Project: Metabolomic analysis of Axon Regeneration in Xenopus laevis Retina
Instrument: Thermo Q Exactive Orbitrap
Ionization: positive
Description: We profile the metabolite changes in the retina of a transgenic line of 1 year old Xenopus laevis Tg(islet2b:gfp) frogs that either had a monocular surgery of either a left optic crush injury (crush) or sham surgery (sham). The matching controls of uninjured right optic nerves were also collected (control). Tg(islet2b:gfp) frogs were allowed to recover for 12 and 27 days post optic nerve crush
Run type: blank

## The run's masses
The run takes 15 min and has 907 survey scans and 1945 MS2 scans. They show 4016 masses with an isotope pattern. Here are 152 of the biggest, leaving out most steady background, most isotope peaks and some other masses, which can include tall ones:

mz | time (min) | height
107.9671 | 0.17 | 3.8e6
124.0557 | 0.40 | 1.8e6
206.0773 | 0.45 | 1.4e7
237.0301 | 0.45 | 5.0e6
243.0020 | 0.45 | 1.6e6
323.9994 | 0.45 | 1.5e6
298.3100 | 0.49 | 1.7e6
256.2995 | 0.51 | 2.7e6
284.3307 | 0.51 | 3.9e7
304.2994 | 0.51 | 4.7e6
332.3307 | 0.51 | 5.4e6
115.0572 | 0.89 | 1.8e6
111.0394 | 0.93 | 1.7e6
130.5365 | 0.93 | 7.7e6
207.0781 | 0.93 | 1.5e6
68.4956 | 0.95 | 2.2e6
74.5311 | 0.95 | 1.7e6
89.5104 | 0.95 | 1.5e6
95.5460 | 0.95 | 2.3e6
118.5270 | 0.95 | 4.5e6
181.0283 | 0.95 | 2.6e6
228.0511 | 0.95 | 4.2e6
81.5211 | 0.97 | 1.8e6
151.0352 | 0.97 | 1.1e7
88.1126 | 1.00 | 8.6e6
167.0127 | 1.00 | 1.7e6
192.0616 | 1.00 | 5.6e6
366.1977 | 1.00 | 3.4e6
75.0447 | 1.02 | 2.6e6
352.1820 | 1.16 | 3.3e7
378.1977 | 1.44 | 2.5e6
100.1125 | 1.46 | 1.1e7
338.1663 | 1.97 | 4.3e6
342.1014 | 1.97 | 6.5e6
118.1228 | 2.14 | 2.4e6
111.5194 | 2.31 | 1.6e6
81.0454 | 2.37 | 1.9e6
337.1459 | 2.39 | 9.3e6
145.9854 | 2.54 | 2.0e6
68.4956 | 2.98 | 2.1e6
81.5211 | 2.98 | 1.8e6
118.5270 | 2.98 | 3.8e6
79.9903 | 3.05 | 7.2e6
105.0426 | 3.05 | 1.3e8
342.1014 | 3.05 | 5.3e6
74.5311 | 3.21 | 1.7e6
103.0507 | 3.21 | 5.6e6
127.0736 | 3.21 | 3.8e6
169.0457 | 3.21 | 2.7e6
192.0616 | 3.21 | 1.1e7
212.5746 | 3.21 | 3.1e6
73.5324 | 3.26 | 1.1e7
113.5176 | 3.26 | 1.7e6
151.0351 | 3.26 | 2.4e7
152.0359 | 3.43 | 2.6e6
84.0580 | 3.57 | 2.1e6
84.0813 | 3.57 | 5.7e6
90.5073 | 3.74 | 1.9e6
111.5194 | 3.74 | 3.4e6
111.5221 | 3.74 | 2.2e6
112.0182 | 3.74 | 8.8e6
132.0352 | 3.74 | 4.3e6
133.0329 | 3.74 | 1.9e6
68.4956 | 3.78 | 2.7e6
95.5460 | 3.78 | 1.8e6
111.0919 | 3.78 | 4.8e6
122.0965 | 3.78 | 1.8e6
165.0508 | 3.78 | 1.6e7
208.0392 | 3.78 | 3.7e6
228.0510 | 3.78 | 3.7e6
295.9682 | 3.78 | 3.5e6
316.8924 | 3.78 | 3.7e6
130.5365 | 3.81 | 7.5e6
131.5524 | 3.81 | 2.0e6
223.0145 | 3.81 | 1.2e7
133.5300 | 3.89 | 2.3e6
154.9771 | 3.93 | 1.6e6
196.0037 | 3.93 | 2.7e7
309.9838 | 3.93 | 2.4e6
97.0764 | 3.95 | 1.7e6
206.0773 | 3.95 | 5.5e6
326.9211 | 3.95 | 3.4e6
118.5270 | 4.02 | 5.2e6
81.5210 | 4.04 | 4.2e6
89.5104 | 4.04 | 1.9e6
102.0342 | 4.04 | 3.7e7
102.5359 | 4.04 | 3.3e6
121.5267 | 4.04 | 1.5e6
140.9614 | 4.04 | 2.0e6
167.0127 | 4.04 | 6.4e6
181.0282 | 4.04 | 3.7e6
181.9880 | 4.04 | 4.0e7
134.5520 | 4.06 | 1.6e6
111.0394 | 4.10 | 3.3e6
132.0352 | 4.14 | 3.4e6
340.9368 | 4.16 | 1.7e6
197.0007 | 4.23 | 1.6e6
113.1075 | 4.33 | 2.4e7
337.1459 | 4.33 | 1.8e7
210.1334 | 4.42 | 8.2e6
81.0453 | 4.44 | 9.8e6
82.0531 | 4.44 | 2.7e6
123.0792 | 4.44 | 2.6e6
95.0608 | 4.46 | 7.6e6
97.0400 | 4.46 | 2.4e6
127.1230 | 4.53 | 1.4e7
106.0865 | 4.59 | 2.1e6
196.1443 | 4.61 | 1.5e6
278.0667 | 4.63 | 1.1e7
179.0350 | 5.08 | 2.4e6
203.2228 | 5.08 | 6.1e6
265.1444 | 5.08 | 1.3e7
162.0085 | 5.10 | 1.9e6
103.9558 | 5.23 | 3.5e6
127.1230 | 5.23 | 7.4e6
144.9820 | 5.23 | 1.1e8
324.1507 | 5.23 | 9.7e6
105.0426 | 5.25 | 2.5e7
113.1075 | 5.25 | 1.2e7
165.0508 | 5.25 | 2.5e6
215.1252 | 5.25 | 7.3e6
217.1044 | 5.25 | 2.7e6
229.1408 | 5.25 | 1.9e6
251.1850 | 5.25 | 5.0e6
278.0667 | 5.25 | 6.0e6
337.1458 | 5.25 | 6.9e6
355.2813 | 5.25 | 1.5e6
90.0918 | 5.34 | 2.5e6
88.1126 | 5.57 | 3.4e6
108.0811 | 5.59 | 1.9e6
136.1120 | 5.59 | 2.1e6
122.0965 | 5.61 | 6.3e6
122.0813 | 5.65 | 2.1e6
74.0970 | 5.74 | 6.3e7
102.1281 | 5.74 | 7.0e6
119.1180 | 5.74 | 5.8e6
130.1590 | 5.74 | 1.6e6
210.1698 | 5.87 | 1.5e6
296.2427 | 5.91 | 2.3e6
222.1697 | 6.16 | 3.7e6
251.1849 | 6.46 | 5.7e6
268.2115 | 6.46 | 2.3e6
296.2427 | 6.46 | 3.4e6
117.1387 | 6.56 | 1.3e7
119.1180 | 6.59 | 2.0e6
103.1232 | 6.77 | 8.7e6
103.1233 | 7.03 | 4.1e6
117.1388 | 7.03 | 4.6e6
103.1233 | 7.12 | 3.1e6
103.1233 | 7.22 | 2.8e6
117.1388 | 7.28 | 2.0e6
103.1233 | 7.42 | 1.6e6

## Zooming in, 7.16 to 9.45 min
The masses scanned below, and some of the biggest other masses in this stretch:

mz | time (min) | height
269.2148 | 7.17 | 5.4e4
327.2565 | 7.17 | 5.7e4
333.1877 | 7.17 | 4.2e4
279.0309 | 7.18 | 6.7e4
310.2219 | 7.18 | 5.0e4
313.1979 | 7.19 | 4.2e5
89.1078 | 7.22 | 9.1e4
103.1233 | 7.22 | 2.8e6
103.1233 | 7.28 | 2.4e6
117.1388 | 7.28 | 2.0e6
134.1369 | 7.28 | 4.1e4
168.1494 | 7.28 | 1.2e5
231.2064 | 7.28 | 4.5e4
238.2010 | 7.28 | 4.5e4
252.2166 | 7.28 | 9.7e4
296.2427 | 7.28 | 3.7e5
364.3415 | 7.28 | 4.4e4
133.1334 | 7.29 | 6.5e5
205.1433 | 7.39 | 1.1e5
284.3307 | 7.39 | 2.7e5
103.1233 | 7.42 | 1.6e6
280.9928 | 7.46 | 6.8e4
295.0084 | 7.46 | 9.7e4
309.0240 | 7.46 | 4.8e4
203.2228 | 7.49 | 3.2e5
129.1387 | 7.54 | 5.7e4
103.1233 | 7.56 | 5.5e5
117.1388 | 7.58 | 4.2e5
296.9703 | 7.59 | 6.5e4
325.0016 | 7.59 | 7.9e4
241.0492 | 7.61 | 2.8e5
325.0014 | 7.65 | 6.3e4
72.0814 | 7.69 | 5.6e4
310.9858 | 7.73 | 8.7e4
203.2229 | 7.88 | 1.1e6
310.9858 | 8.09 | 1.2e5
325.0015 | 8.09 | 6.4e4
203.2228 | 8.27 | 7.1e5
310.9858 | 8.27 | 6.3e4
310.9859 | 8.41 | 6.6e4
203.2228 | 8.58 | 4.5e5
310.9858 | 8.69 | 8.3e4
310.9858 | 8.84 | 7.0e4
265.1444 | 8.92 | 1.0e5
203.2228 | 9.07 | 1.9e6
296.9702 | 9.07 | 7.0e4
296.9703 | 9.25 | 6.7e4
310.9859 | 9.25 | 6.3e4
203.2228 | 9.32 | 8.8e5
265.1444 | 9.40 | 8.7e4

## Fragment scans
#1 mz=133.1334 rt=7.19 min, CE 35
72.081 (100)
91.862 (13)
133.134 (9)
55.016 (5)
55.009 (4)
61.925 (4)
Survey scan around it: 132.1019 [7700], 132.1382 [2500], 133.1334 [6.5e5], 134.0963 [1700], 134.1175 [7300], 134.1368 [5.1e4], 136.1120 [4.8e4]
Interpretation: The ion is C6H17N2O+.
Peak assignments: 72.081 = C4H10N+ (loss of C2H7NO); 133.134 = C6H17N2O+ precursor

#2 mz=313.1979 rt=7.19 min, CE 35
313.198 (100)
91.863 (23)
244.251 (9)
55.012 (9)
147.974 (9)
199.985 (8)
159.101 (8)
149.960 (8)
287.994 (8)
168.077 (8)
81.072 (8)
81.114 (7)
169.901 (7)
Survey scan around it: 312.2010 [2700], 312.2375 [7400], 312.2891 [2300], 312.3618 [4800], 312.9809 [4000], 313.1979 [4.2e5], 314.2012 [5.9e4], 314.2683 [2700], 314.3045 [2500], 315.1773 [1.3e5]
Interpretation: The ion is C15H30NaO5+. Another ion of the same compound would help confirm this.

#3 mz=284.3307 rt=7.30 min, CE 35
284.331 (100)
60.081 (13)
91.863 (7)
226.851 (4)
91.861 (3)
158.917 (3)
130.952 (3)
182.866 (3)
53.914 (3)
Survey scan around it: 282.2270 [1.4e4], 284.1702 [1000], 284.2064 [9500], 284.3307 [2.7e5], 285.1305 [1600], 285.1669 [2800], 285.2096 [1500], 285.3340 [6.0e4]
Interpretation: Tentative composition C19H42N+.

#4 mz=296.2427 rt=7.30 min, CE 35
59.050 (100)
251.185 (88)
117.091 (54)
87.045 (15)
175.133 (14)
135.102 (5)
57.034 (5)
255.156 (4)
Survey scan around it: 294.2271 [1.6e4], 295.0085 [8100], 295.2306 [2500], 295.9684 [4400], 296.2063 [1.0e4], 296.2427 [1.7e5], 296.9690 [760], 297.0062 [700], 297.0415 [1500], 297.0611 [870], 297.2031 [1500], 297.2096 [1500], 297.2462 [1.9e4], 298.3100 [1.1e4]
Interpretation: Tentative composition C14H34NO5+.
Possible structures for C14H30O5 [M+NH4]+ (probability): CCOCC(C)OCC(C)OCC(C)OCC(C)O (27%); 2-[2-[2-(2-ethoxypropoxy)propoxy]propoxy]propan-1-ol, CCOC(C)COC(C)COC(C)COC(C)CO (8%); CCOCCCOCCCOCCCOCCCO (in silico) (3%); not listed (62%)
Peak assignments: 57.034 = C3H5O+; 59.050 = C3H7O+; 87.045 = C4H7O2+; 117.091 = C6H13O2+; 135.102 = C6H15O3+ (loss of C8H19NO2); 251.185 = C12H27O5+ (loss of C2H7N)

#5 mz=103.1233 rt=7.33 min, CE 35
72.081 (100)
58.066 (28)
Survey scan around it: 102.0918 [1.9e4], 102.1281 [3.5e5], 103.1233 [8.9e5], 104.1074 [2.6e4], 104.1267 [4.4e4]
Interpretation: Likely formula C5H14N2 ([M+H]+, ion C5H15N2+).
Peak assignments: 58.066 = C3H8N+ (loss of C2H7N); 72.081 = C4H10N+ (loss of CH5N)

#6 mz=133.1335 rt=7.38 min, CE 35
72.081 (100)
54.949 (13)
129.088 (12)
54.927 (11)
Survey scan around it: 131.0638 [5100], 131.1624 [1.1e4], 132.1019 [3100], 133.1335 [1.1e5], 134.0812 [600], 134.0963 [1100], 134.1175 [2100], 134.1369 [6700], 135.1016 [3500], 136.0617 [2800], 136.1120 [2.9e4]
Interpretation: Likely formula C6H16N2O ([M+H]+, ion C6H17N2O+).
Peak assignments: 72.081 = C4H10N+ (loss of C2H7NO)

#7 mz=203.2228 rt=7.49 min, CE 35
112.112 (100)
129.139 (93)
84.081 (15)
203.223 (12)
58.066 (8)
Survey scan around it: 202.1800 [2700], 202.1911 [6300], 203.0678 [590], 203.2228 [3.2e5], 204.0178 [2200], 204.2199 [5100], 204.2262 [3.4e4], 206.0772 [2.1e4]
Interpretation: The ion is C10H27N4+. Likely class: Organonitrogen compounds.
Peak assignments: 58.066 = C3H8N+ (loss of C7H19N3); 84.081 = C5H10N+; 129.139 = C7H17N2+ (loss of C3H10N2); 203.223 = C10H27N4+ precursor

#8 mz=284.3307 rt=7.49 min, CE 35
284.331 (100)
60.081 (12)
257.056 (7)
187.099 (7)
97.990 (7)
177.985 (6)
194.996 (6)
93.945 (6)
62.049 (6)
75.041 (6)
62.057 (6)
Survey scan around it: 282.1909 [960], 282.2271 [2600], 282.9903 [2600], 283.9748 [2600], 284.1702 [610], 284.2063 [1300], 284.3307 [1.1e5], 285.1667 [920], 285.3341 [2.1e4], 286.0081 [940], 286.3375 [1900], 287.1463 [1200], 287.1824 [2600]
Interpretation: Tentative composition C19H42N+.

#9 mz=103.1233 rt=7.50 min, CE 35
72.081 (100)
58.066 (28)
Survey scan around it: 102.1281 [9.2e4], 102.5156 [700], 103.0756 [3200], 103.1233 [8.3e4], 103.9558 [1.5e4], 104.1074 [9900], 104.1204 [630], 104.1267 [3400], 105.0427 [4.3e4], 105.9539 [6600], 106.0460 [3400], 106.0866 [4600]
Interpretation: Likely formula C5H14N2 ([M+H]+, ion C5H15N2+).
Peak assignments: 58.066 = C3H8N+ (loss of C2H7N); 72.081 = C4H10N+ (loss of CH5N)

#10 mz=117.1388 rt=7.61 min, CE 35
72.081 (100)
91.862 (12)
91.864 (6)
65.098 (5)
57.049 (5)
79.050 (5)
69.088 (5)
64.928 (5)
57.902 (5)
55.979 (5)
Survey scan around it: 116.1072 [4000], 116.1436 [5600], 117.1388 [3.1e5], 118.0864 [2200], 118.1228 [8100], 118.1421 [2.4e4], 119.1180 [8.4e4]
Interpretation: [M+H]+ of C6H16N2, probably Tetramethylethylenediamine, CN(C)CCN(C)C. A better scan would help confirm this.
Possible structures for C6H16N2 [M+H]+ (probability): Tetramethylethylenediamine, CN(C)CCN(C)C (72%); N,N'-Diethylethylenediamine, CCNCCNCC (4%); not listed (24%)
Peak assignments: 72.081 = C4H10N+ (loss of C2H7N)

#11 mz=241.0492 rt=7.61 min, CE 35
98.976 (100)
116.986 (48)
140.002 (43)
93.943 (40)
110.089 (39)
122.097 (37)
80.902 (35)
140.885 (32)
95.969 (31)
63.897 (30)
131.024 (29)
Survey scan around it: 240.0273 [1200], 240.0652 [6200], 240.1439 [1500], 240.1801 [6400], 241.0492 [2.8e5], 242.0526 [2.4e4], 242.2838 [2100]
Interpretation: Reads as inorganic or metal-containing ion.

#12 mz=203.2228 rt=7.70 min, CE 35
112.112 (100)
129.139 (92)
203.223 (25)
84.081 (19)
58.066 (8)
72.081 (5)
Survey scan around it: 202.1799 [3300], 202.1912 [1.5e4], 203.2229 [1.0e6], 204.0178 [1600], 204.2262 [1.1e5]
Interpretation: The ion is C10H27N4+. Likely class: Organonitrogen compounds.
Peak assignments: 58.066 = C3H8N+ (loss of C7H19N3); 72.081 = C4H10N+ (loss of C6H17N3); 84.081 = C5H10N+; 129.139 = C7H17N2+ (loss of C3H10N2); 203.223 = C10H27N4+ precursor

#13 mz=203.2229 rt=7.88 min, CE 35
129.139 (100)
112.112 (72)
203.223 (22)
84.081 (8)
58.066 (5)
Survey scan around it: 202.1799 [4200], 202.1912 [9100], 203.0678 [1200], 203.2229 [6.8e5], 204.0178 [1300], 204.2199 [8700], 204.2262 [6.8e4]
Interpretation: Likely formula C10H26N4 ([M+H]+, ion C10H27N4+). Likely class: Organonitrogen compounds.
Peak assignments: 58.066 = C3H8N+ (loss of C7H19N3); 84.081 = C5H10N+; 129.139 = C7H17N2+ (loss of C3H10N2); 203.223 = C10H27N4+ precursor

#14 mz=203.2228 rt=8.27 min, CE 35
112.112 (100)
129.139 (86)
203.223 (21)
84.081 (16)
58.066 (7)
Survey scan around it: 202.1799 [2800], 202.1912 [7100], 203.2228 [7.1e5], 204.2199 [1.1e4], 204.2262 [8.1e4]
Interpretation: The ion is C10H27N4+. Likely class: Organonitrogen compounds.
Peak assignments: 58.066 = C3H8N+ (loss of C7H19N3); 84.081 = C5H10N+; 129.139 = C7H17N2+ (loss of C3H10N2); 203.223 = C10H27N4+ precursor

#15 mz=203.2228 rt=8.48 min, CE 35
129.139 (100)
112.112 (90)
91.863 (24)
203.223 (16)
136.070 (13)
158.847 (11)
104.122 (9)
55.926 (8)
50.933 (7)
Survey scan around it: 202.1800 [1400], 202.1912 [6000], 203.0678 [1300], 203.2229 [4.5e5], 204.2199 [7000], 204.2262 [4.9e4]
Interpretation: The ion is C10H27N4+. Much of the strong signal is not assigned to this ion.

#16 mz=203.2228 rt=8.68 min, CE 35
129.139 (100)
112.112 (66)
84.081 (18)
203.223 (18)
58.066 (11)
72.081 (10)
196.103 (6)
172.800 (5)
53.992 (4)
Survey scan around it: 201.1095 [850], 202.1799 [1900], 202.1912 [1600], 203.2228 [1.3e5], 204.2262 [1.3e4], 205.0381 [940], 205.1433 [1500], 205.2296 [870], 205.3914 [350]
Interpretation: Likely formula C10H26N4 ([M+H]+, ion C10H27N4+). Likely class: Organonitrogen compounds.
Peak assignments: 58.066 = C3H8N+ (loss of C7H19N3); 72.081 = C4H10N+ (loss of C6H17N3); 84.081 = C5H10N+; 129.139 = C7H17N2+ (loss of C3H10N2); 203.223 = C10H27N4+ precursor

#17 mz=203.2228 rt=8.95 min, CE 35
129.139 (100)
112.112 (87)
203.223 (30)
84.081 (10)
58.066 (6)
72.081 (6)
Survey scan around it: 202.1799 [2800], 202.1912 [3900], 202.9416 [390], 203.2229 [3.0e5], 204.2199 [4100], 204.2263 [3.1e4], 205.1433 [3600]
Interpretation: Neutral formula C10H26N4 ([M+H]+); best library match Spermine, SMILES NCCCNCCCCNCCCN. Belongs to Organonitrogen compounds.
Peak assignments: 58.066 = C3H8N+ (loss of C7H19N3); 72.081 = C4H10N+ (loss of C6H17N3); 84.081 = C5H10N+; 129.139 = C7H17N2+ (loss of C3H10N2); 203.223 = C10H27N4+ precursor

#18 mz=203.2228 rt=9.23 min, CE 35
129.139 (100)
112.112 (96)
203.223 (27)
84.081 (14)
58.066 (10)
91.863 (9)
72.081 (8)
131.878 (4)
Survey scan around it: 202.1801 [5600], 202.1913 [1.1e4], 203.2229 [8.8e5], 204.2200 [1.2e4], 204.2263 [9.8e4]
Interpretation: Likely formula C10H26N4 ([M+H]+, ion C10H27N4+). Likely class: Organonitrogen compounds.
Peak assignments: 58.066 = C3H8N+ (loss of C7H19N3); 72.081 = C4H10N+ (loss of C6H17N3); 84.081 = C5H10N+; 129.139 = C7H17N2+ (loss of C3H10N2); 203.223 = C10H27N4+ precursor

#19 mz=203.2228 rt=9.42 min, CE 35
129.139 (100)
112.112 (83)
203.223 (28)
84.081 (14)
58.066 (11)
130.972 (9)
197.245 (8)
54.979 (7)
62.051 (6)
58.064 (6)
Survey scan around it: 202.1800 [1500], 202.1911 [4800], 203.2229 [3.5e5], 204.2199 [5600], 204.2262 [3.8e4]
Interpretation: Tentatively Spermine, NCCCNCCCCNCCCN (C10H26N4, [M+H]+). The call may need more than this one scan.
Possible structures for C10H26N4 [M+H]+ (probability): Spermine, NCCCNCCCCNCCCN (53%); not listed (47%)
Peak assignments: 58.066 = C3H8N+ (loss of C7H19N3); 84.081 = C5H10N+; 129.139 = C7H17N2+ (loss of C3H10N2); 203.223 = C10H27N4+ precursor

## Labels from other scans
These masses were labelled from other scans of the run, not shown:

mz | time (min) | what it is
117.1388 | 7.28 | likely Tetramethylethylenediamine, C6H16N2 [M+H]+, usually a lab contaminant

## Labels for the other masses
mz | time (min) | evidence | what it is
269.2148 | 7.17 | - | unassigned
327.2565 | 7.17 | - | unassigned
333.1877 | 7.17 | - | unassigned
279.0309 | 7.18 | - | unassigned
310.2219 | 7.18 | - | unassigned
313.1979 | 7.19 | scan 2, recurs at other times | probably C15H30NaO5+ (perhaps background, or a peak's tail)
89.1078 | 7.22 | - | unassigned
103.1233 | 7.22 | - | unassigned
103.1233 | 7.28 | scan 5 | probably C5H14N2 [M+H]+
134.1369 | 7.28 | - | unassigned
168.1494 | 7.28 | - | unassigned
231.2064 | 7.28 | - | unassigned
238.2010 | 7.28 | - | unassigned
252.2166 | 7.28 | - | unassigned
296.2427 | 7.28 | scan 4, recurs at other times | tentatively C14H34NO5+ (perhaps background, or a peak's tail)
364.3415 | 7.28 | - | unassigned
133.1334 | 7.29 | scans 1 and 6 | probably C6H16N2O [M+H]+
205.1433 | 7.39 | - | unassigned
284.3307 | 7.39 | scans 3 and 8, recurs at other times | tentatively C19H42N+ (perhaps background, or a peak's tail)
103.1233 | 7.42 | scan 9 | probably C5H14N2 [M+H]+
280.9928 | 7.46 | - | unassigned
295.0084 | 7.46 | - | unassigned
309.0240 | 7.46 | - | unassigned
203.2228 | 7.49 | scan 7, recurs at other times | C10H27N4+ (perhaps background, or a peak's tail)
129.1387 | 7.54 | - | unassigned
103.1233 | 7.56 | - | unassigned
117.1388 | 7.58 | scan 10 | likely Tetramethylethylenediamine, C6H16N2 [M+H]+, usually a lab contaminant
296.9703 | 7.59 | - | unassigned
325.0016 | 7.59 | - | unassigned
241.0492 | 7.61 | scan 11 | probably an inorganic or metal-containing ion
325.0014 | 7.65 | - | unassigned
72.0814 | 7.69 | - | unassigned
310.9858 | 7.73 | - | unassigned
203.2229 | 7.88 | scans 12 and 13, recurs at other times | probably C10H26N4 [M+H]+ (perhaps background, or a peak's tail)
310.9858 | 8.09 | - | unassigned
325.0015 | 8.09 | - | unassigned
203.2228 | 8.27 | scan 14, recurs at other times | C10H27N4+ (perhaps background, or a peak's tail)
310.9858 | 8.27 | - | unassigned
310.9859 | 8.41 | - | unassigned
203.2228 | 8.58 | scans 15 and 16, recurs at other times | probably C10H26N4 [M+H]+ (perhaps background, or a peak's tail)
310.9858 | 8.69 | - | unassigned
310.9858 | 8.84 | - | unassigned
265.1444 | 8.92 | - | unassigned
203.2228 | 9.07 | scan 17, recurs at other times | putatively Spermine, C10H26N4 [M+H]+ (perhaps background, or a peak's tail)
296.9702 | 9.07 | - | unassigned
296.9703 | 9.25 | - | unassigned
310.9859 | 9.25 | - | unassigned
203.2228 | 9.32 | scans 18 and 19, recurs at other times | tentatively Spermine, C10H26N4 [M+H]+ (perhaps background, or a peak's tail)
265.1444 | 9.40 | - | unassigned